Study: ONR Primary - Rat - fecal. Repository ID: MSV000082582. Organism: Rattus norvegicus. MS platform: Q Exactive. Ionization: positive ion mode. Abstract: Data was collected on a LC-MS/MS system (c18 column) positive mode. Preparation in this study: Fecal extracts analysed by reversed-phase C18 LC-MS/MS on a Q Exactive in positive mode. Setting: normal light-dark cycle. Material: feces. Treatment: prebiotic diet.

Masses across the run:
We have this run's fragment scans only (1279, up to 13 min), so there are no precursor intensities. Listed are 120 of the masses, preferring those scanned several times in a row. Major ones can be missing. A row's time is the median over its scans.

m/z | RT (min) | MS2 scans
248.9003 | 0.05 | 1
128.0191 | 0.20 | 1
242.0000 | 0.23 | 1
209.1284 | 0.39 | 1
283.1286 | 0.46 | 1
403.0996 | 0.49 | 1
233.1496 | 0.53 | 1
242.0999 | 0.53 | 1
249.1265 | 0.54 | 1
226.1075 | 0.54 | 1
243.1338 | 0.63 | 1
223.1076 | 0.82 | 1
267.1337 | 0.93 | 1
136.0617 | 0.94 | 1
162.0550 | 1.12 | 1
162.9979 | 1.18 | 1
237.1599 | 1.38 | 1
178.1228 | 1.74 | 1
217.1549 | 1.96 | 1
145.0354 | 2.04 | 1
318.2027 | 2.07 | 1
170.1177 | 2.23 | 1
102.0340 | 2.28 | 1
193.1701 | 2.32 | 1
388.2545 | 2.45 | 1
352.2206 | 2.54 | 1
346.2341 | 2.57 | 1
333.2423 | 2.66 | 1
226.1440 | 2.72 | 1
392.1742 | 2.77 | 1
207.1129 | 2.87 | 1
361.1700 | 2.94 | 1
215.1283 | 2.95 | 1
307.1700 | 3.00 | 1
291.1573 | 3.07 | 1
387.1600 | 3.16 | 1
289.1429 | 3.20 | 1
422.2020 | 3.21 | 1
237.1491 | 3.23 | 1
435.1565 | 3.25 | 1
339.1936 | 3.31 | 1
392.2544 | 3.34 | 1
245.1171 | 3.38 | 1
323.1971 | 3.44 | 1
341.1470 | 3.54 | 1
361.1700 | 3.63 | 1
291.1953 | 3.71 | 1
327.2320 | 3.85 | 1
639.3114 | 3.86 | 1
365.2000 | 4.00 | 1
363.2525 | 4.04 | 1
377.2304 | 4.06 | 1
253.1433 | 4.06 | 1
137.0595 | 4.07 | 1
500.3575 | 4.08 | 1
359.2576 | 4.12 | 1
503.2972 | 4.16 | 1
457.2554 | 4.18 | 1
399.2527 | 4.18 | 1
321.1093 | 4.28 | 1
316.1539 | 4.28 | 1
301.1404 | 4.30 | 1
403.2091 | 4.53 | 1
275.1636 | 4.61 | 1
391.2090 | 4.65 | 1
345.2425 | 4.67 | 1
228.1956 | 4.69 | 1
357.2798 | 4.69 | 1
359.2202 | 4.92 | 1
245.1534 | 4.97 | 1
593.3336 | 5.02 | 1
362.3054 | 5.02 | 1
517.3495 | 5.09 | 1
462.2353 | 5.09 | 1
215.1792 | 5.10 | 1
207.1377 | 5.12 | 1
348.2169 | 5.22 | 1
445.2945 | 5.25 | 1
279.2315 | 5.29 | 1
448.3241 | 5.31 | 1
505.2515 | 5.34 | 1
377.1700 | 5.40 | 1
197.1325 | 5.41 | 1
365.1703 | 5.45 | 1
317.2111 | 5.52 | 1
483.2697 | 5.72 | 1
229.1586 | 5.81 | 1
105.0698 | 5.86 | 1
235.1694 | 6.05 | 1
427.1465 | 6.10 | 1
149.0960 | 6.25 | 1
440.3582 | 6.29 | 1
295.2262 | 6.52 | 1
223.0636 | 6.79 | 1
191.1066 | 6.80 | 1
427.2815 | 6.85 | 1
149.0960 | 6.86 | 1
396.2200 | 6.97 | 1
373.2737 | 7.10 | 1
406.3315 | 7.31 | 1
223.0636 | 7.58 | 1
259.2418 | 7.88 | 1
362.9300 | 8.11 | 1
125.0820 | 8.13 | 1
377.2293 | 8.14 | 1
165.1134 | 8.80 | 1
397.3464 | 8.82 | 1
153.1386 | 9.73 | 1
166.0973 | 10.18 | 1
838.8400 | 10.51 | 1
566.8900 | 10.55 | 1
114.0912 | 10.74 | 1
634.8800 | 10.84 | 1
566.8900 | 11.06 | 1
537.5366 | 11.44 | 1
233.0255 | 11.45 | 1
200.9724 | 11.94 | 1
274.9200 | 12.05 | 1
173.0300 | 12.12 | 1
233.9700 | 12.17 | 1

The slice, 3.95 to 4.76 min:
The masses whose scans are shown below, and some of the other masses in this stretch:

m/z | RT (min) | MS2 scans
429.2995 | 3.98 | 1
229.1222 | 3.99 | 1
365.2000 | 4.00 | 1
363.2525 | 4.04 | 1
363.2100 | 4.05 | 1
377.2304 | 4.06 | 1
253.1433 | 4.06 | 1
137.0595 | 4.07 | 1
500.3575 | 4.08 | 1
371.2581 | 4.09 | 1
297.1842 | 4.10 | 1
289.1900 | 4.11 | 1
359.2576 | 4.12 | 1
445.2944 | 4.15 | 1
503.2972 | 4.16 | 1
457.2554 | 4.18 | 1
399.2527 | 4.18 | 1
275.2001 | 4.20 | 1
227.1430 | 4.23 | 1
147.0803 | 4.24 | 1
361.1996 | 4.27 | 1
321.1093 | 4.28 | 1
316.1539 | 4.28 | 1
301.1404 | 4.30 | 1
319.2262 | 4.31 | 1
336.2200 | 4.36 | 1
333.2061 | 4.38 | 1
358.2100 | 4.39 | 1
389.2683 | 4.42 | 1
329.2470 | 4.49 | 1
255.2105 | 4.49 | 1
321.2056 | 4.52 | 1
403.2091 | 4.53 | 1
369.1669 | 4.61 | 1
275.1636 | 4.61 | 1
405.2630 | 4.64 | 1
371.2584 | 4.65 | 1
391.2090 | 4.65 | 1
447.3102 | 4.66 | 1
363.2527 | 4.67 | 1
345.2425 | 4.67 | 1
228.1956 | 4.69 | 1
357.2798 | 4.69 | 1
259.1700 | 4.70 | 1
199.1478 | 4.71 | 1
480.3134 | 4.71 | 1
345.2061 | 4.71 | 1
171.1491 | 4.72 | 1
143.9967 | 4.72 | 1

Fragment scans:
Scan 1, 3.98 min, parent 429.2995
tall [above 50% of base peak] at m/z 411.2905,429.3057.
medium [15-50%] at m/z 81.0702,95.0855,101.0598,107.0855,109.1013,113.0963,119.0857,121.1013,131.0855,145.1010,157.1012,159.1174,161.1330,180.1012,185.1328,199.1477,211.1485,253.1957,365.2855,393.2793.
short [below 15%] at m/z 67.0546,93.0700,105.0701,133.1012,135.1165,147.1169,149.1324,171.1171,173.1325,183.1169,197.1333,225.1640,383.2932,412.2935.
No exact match. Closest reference: Gitoxigenin, CC12CCC(O)CC1CCC1C2CCC2(C)C(C3=CC(=O)OC3)C(O)CC12O ([M+H-H2O]+ 373.2373), shifted by +56.0626 (+C4H8). 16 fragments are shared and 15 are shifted. That gives C27H41O4+. The scaffold is a hypothesis.
Fragment ions:
m/z 67.0546 C5H7+
m/z 81.0702 C6H9+
m/z 93.0700 C7H9+
m/z 95.0855 C7H11+
m/z 105.0701 C8H9+
m/z 107.0855 C8H11+
m/z 109.1013 C8H13+
m/z 119.0857 C9H11+
m/z 121.1013 C9H13+
m/z 131.0855 C10H11+
m/z 133.1012 C10H13+
m/z 135.1165 C10H15+
m/z 145.1010 C11H13+
m/z 147.1169 C11H15+
m/z 149.1324 C11H17+
m/z 157.1012 C12H13+
m/z 159.1174 C12H15+
m/z 161.1330 C12H17+
m/z 171.1171 C13H15+
m/z 173.1325 C13H17+
m/z 183.1169 C14H15+
m/z 185.1328 C14H17+
m/z 197.1333 C15H17+
m/z 199.1477 C15H19+
m/z 211.1485 C16H19+
m/z 225.1640 C17H21+
m/z 253.1957 C19H25+
m/z 365.2855 C26H37O+ loss of CH2O2 + H2O
m/z 393.2793 C27H37O2+ loss of 2 H2O
m/z 411.2905 C27H39O3+ loss of H2O

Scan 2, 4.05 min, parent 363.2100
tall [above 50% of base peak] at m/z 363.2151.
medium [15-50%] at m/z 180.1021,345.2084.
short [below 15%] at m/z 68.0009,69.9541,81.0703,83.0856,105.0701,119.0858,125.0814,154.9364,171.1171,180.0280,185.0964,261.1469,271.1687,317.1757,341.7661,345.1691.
Low-mass fragments fit 171.1171 C13H15+, 119.0858 C9H11+, 105.0701 C8H9+, 83.0856 C6H11+, 81.0703 C6H9+.

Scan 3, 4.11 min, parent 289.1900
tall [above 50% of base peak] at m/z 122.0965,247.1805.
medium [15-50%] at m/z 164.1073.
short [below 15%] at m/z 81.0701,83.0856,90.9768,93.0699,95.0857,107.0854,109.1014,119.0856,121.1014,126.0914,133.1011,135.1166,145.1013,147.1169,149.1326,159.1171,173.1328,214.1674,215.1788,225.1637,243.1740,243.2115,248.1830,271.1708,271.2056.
Composition C17H25N2O2+; not identified further.
Fragment ions:
m/z 81.0701 C6H9+
m/z 83.0856 C6H11+
m/z 93.0699 C7H9+
m/z 95.0857 C7H11+
m/z 107.0854 C8H11+
m/z 109.1014 C8H13+
m/z 119.0856 C9H11+
m/z 121.1014 C9H13+
m/z 122.0965 C8H12N+
m/z 126.0914 C7H12NO+
m/z 133.1011 C10H13+
m/z 135.1166 C10H15+
m/z 147.1169 C11H15+
m/z 149.1326 C11H17+
m/z 164.1073 C10H14NO+
m/z 173.1328 C13H17+
m/z 215.1788 C16H23+ loss of CH2N2O2
m/z 247.1805 C15H23N2O+ loss of C2H2O

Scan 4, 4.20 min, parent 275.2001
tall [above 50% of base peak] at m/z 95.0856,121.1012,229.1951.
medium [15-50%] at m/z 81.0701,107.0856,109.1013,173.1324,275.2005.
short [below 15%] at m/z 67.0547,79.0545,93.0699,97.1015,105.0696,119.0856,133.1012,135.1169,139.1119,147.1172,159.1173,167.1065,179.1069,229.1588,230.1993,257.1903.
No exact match. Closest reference: 7-ethenyl-1,4a,7-trimethyl-3,4,4b,5,6,9,10,10a-octahydro-2H-phenanthrene-1-carboxylic acid, C=CC1(C)C=C2CCC3C(C)(C(=O)O)CCCC3(C)C2CC1 ([M+H]+ 303.2319), shifted by -28.0313 (-C2H4). 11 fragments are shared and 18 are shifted. Ion C18H27O2+, neutral C18H26O2. The formula is firmer than the structure.
Fragment ions:
m/z 67.0547 C5H7+
m/z 79.0545 C6H7+
m/z 81.0701 C6H9+
m/z 93.0699 C7H9+
m/z 95.0856 C7H11+
m/z 105.0696 C8H9+
m/z 107.0856 C8H11+
m/z 109.1013 C8H13+
m/z 119.0856 C9H11+
m/z 121.1012 C9H13+
m/z 133.1012 C10H13+
m/z 135.1169 C10H15+
m/z 139.1119 C9H15O+
m/z 147.1172 C11H15+
m/z 159.1173 C12H15+
m/z 167.1065 C10H15O2+
m/z 173.1324 C13H17+
m/z 179.1069 C11H15O2+ loss of C7H12
m/z 229.1951 C17H25+ loss of CH2O2
m/z 257.1903 C18H25O+ loss of H2O
m/z 275.2005 C18H27O2+ (precursor)

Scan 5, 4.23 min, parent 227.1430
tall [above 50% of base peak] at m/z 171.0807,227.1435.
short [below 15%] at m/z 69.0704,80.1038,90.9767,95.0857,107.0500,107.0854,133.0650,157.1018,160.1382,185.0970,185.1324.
Composition C16H19O+; not identified further.
Fragment ions:
m/z 69.0704 C5H9+
m/z 95.0857 C7H11+
m/z 107.0500 C7H7O+
m/z 107.0854 C8H11+
m/z 133.0650 C9H9O+ loss of C7H10
m/z 157.1018 C12H13+ loss of C4H6O
m/z 171.0807 C12H11O+ loss of C4H8
m/z 185.0970 C13H13O+ loss of C3H6
m/z 185.1324 C14H17+ loss of C2H2O
m/z 227.1435 C16H19O+ (precursor)

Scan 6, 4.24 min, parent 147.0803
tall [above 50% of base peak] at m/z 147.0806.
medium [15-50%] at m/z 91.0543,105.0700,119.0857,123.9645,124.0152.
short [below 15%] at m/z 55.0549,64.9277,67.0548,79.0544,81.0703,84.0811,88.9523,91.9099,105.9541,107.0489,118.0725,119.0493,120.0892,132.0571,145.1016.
Composition C10H11O+; not identified further.
Fragment ions:
m/z 67.0548 C5H7+ loss of C5H4O
m/z 79.0544 C6H7+ loss of C4H4O
m/z 81.0703 C6H9+ loss of C4H2O
m/z 91.0543 C7H7+ loss of C3H4O
m/z 105.0700 C8H9+ loss of C2H2O
m/z 107.0489 C7H7O+ loss of C3H4
m/z 119.0493 C8H7O+ loss of C2H4
m/z 119.0857 C9H11+ loss of CO
m/z 147.0806 C10H11O+ (precursor)
Chance of each structure for C10H12O2 [M+H-H2O]+:
4-Isopropylbenzoic acid, CC(C)c1ccc(C(=O)O)cc1: 5%
Thymoquinone, CC1=CC(=O)C(C(C)C)=CC1=O: 3%
2,4,6-trimethylbenzoic acid, Cc1cc(C)c(C(=O)O)c(C)c1: 3%
other: 89%

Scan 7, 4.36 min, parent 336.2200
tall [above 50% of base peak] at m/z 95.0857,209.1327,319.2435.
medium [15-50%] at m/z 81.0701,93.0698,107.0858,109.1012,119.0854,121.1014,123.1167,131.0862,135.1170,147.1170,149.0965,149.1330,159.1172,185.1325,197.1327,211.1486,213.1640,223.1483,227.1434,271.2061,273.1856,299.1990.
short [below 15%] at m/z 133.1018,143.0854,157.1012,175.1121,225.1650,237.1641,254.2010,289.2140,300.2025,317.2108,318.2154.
Probably not a sample metabolite as such: calcium adduct ion, CaC18H34NO2+.

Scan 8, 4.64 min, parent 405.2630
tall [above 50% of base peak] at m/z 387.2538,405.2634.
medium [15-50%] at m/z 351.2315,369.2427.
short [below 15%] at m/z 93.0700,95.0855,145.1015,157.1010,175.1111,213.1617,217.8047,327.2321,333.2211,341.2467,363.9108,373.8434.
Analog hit: 12-Ketolithocholic acid | CC(CCC(=O)O)C1CCC2C3CCC4CC(O)CCC4(C)C3CC(=O)C12C | [M+H-H2O]+ | delta +31.9898 | +O2. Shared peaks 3, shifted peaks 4. That gives C24H37O5+. The link is tentative.
Fragment ions:
m/z 95.0855 C7H11+
m/z 145.1015 C11H13+
m/z 341.2467 C23H33O2+ loss of CH2O2 + H2O
m/z 351.2315 C24H31O2+ loss of 3 H2O
m/z 369.2427 C24H33O3+ loss of 2 H2O
m/z 387.2538 C24H35O4+ loss of H2O
m/z 405.2634 C24H37O5+ (precursor)

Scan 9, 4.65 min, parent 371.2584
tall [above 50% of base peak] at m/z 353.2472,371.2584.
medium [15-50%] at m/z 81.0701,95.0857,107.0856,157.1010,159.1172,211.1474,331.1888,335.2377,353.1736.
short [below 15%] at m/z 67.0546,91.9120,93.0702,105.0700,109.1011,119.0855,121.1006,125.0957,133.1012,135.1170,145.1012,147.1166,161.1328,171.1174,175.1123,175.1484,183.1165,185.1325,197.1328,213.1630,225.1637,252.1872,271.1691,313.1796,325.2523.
Ion C24H35O3+, likely [M+H-2H2O]+ of C24H38O5; structure open. Likely class: Steroids and steroid derivatives.
Fragment ions:
m/z 67.0546 C5H7+
m/z 81.0701 C6H9+
m/z 93.0702 C7H9+
m/z 95.0857 C7H11+
m/z 105.0700 C8H9+
m/z 107.0856 C8H11+
m/z 109.1011 C8H13+
m/z 119.0855 C9H11+
m/z 121.1006 C9H13+
m/z 125.0957 C8H13O+
m/z 133.1012 C10H13+
m/z 135.1170 C10H15+
m/z 145.1012 C11H13+
m/z 147.1166 C11H15+
m/z 157.1010 C12H13+
m/z 159.1172 C12H15+
m/z 161.1328 C12H17+
m/z 171.1174 C13H15+
m/z 175.1123 C12H15O+
m/z 175.1484 C13H19+
m/z 183.1165 C14H15+
m/z 185.1325 C14H17+
m/z 197.1328 C15H17+
m/z 211.1474 C16H19+
m/z 213.1630 C16H21+
m/z 225.1637 C17H21+
m/z 271.1691 C18H23O2+
m/z 313.1796 C20H25O3+ loss of C4H10
m/z 325.2523 C23H33O+ loss of CH2O2
m/z 335.2377 C24H31O+ loss of 2 H2O
m/z 353.2472 C24H33O2+ loss of H2O
m/z 371.2584 C24H35O3+ (precursor)
Chance of each structure for C24H38O5 [M+H-2H2O]+:
CC(CCC(=O)O)C1CCC2C3C(=CC(O)C12C)C1(C)CCC(O)CC1CC3O: 12%
CC(CCC(=O)O)C1CCC2C3C(=O)C(O)C4CC(O)CCC4(C)C3CCC12C: 10%
CC(CCC(=O)O)C1CCC2C3C(O)C=C4CC(O)CCC4(C)C3C(O)CC12C: 3%
other: 75%

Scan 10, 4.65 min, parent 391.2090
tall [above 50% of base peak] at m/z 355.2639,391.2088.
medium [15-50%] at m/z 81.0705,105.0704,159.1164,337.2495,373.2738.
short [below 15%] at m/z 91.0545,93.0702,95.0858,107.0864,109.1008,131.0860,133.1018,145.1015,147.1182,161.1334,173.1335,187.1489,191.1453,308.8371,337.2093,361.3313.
Composition C20H32NaO6+; not identified further. Another ion of the same compound would help confirm this.
Fragment ions:
m/z 81.0705 C6H9+
m/z 91.0545 C7H7+
m/z 93.0702 C7H9+
m/z 95.0858 C7H11+
m/z 105.0704 C8H9+
m/z 107.0864 C8H11+
m/z 109.1008 C8H13+
m/z 131.0860 C10H11+
m/z 133.1018 C10H13+
m/z 145.1015 C11H13+
m/z 159.1164 C12H15+
m/z 161.1334 C12H17+
m/z 173.1335 C13H17+
m/z 187.1489 C14H19+
m/z 391.2088 C20H32NaO6+ (precursor)

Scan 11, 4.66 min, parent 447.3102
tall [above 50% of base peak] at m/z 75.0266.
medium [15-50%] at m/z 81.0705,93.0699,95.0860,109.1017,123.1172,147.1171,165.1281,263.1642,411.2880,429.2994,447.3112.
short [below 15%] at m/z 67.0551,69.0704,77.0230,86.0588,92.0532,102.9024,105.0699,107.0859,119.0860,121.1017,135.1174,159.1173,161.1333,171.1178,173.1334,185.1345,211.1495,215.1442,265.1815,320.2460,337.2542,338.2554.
Composition C27H43O5+; not identified further. This scan alone may not settle the call.
Fragment ions:
m/z 67.0551 C5H7+
m/z 69.0704 C5H9+
m/z 81.0705 C6H9+
m/z 93.0699 C7H9+
m/z 95.0860 C7H11+
m/z 105.0699 C8H9+
m/z 107.0859 C8H11+
m/z 109.1017 C8H13+
m/z 119.0860 C9H11+
m/z 121.1017 C9H13+
m/z 123.1172 C9H15+
m/z 135.1174 C10H15+
m/z 147.1171 C11H15+
m/z 159.1173 C12H15+
m/z 161.1333 C12H17+
m/z 165.1281 C11H17O+
m/z 171.1178 C13H15+
m/z 173.1334 C13H17+
m/z 215.1442 C15H19O+
m/z 263.1642 C16H23O3+
m/z 337.2542 C24H33O+
m/z 429.2994 C27H41O4+ loss of H2O
m/z 447.3112 C27H43O5+ (precursor)
Chance of each structure for C27H44O6 [M+H-H2O]+:
Ecdysone, CC(C(O)CCC(C)(C)O)C1CCC2(O)C3=CC(=O)C4CC(O)C(O)CC4(C)C3CCC12C: 12%
other: 88%

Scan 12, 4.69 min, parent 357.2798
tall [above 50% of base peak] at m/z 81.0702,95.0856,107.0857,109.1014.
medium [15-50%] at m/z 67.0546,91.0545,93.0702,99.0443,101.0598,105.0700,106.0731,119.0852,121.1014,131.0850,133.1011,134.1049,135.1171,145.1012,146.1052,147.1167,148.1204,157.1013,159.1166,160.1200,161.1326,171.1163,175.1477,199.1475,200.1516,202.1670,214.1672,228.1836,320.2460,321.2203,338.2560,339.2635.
Best ion formula, uncertain: C24H37O2+.
Fragment ions:
m/z 67.0546 C5H7+
m/z 81.0702 C6H9+
m/z 91.0545 C7H7+
m/z 93.0702 C7H9+
m/z 95.0856 C7H11+
m/z 99.0443 C5H7O2+
m/z 101.0598 C5H9O2+
m/z 105.0700 C8H9+
m/z 107.0857 C8H11+
m/z 109.1014 C8H13+
m/z 119.0852 C9H11+
m/z 121.1014 C9H13+
m/z 131.0850 C10H11+
m/z 133.1011 C10H13+
m/z 135.1171 C10H15+
m/z 145.1012 C11H13+
m/z 147.1167 C11H15+
m/z 157.1013 C12H13+
m/z 159.1166 C12H15+
m/z 161.1326 C12H17+
m/z 171.1163 C13H15+
m/z 175.1477 C13H19+
m/z 199.1475 C15H19+

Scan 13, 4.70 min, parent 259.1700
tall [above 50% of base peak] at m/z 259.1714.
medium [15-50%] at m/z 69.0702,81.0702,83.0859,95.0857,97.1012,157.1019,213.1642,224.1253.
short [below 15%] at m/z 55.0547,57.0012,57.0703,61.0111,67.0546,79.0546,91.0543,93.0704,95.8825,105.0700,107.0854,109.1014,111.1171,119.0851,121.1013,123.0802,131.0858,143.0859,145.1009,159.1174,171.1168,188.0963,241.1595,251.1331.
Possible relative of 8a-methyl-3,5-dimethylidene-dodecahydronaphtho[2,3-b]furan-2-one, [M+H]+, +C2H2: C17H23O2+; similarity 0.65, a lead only. Candidate ion formulas, none certain: C17H23O2+ 0.83. Under C17H23O2+: fragment formulas: 241.1595 C17H21O+, 213.1642 C16H21+, 171.1168 C13H15+, 159.1174 C12H15+, 157.1019 C12H13+, 145.1009 C11H13+, 143.0859 C11H11+, 131.0858 C10H11+, 123.0802 C8H11O+, 121.1013 C9H13+, 119.0851 C9H11+, 111.1171 C8H15+, 109.1014 C8H13+, 107.0854 C8H11+, 105.0700 C8H9+, 97.1012 C7H13+, 95.0857 C7H11+, 93.0704 C7H9+, 91.0543 C7H7+, 83.0859 C6H11+, 81.0702 C6H9+, 79.0546 C6H7+, 69.0702 C5H9+, 67.0546 C5H7+, 57.0703 C4H9+, 55.0547 C4H7+. Mass differences fit H2O to 241.1595, CH2O2 to 213.1642.

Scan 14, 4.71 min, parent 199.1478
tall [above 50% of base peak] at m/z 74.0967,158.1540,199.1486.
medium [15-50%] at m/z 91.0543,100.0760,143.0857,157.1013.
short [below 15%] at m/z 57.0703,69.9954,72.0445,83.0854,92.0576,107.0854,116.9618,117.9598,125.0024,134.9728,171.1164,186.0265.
Composition C15H19+; not identified further. This scan alone may not settle the call. Some main peaks are unassigned, so the spectrum may be mixed.

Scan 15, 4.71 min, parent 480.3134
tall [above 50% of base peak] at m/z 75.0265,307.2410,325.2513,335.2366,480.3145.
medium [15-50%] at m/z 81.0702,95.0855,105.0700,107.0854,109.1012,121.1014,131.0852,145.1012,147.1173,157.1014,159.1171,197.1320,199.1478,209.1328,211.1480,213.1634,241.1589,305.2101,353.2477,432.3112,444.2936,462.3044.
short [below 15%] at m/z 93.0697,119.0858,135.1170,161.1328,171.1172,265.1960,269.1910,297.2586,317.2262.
Ion C27H46NO4S+, likely [M+H]+ of C27H45NO4S; structure open.
Fragment ions:
m/z 75.0265 C3H7S+
m/z 81.0702 C6H9+
m/z 93.0697 C7H9+
m/z 95.0855 C7H11+
m/z 105.0700 C8H9+
m/z 107.0854 C8H11+
m/z 109.1012 C8H13+
m/z 119.0858 C9H11+
m/z 121.1014 C9H13+
m/z 131.0852 C10H11+
m/z 135.1170 C10H15+
m/z 145.1012 C11H13+
m/z 147.1173 C11H15+
m/z 157.1014 C12H13+
m/z 159.1171 C12H15+
m/z 161.1328 C12H17+
m/z 171.1172 C13H15+
m/z 197.1320 C15H17+
m/z 199.1478 C15H19+
m/z 209.1328 C16H17+
m/z 211.1480 C16H19+
m/z 213.1634 C16H21+
m/z 241.1589 C17H21O+
m/z 269.1910 C19H25O+
m/z 297.2586 C22H33+
m/z 305.2101 C19H29O3+
m/z 317.2262 C24H29+
m/z 335.2366 C24H31O+
m/z 353.2477 C24H33O2+
m/z 432.3112 C26H42NO4+ loss of CH4S
m/z 444.2936 C27H42NO2S+ loss of 2 H2O
m/z 462.3044 C27H44NO3S+ loss of H2O
m/z 480.3145 C27H46NO4S+ (precursor)
Chance of each structure for C27H45NO4S [M+H]+:
CSCCNC(=O)C=CC(C)C1CCC2C3C(O)C(O)C4CC(O)CCC4(C)C3CCC12C (in silico): 11%
CSCCNC(=O)CC=C(C)C1CCC2C3C(O)CC4CC(O)CCC4(C)C3CC(O)C12C (in silico): 4%
other: 85%

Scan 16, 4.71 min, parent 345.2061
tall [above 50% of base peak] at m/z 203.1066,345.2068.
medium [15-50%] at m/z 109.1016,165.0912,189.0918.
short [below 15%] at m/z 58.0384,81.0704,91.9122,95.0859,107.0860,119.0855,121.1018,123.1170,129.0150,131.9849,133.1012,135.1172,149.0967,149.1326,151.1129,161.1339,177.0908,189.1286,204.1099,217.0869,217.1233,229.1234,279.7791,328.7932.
Ion C21H29O4+, likely [M+H]+ of C21H28O4; structure open.
Fragment ions:
m/z 81.0704 C6H9+
m/z 95.0859 C7H11+
m/z 107.0860 C8H11+
m/z 109.1016 C8H13+
m/z 119.0855 C9H11+
m/z 121.1018 C9H13+
m/z 123.1170 C9H15+
m/z 133.1012 C10H13+
m/z 135.1172 C10H15+
m/z 149.0967 C10H13O+
m/z 149.1326 C11H17+
m/z 151.1129 C10H15O+
m/z 165.0912 C10H13O2+
m/z 177.0908 C11H13O2+
m/z 189.0918 C12H13O2+
m/z 203.1066 C13H15O2+
m/z 217.0869 C13H13O3+
m/z 217.1233 C14H17O2+
m/z 229.1234 C15H17O2+
m/z 345.2068 C21H29O4+ (precursor)
Chance of each structure for C21H28O4 [M+H]+:
CC(=CCCC1(C)C=Cc2c(C)c(O)c(C)c(C)c2O1)CCC(=O)O (in silico): 15%
other: 85%

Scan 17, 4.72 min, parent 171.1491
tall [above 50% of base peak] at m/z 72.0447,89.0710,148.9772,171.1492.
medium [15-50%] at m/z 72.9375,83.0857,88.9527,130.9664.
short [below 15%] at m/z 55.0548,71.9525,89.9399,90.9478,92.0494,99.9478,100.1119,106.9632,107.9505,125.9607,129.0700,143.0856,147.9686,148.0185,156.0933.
[M+H]+ of C9H18N2O; best candidate, uncertain: 3-Cyclohexyl-1,1-dimethylurea, CN(C)C(=O)NC1CCCCC1.

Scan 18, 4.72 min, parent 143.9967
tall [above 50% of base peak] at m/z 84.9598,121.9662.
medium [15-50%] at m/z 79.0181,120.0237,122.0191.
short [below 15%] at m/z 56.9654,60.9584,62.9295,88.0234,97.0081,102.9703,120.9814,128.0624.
Reads as inorganic or metal-containing ion.

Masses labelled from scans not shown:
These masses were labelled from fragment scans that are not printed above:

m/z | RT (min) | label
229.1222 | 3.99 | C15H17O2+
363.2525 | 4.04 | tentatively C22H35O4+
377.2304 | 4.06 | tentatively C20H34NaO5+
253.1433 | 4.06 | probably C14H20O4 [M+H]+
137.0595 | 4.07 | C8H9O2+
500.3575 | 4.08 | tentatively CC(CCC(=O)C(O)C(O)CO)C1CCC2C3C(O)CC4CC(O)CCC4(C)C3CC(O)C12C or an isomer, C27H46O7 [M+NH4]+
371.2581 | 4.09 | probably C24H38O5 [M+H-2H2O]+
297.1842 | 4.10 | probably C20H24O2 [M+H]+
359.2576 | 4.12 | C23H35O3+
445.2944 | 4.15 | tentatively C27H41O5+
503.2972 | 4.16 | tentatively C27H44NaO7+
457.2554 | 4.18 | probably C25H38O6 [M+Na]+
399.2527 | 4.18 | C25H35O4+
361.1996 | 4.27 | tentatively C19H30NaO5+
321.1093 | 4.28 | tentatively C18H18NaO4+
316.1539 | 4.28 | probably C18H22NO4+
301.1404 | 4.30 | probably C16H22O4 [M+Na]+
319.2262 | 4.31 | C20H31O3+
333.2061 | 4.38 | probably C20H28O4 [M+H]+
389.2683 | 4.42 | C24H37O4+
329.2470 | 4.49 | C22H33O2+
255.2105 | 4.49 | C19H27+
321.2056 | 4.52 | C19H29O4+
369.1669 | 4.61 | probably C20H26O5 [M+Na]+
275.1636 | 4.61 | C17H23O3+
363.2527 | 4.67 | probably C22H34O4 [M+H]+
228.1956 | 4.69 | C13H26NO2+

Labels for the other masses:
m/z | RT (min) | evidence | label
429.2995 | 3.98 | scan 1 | C27H41O4+
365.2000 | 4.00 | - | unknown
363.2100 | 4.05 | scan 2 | unknown
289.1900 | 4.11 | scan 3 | C17H25N2O2+
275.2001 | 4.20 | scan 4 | probably C18H26O2 [M+H]+
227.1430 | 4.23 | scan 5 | C16H19O+
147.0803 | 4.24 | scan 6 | C10H11O+
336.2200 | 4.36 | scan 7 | probably a calcium adduct ion
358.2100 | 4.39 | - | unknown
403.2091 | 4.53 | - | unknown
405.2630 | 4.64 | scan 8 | C24H37O5+
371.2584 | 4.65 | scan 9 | probably C24H38O5 [M+H-2H2O]+
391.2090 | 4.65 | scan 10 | probably C20H32NaO6+
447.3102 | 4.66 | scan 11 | probably C27H43O5+
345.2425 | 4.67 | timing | probably [M+H-H2O]+ of the molecule that gives 363.2527 (C22H34O4)
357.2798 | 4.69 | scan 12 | tentatively C24H37O2+
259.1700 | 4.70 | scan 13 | unknown
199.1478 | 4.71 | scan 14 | probably C15H19+ (the spectrum may be mixed)
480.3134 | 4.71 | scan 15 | probably C27H45NO4S [M+H]+
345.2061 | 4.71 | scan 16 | probably C21H28O4 [M+H]+
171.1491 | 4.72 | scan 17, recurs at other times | tentatively 3-Cyclohexyl-1,1-dimethylurea, C9H18N2O [M+H]+ (perhaps background, or a peak's tail)
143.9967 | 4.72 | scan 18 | probably an inorganic or metal-containing ion

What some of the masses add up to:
- At 4.67 min, 2 masses probably come from one molecule, C22H34O4: 363.2527 [M+H]+ and 345.2425 [M+H-H2O]+.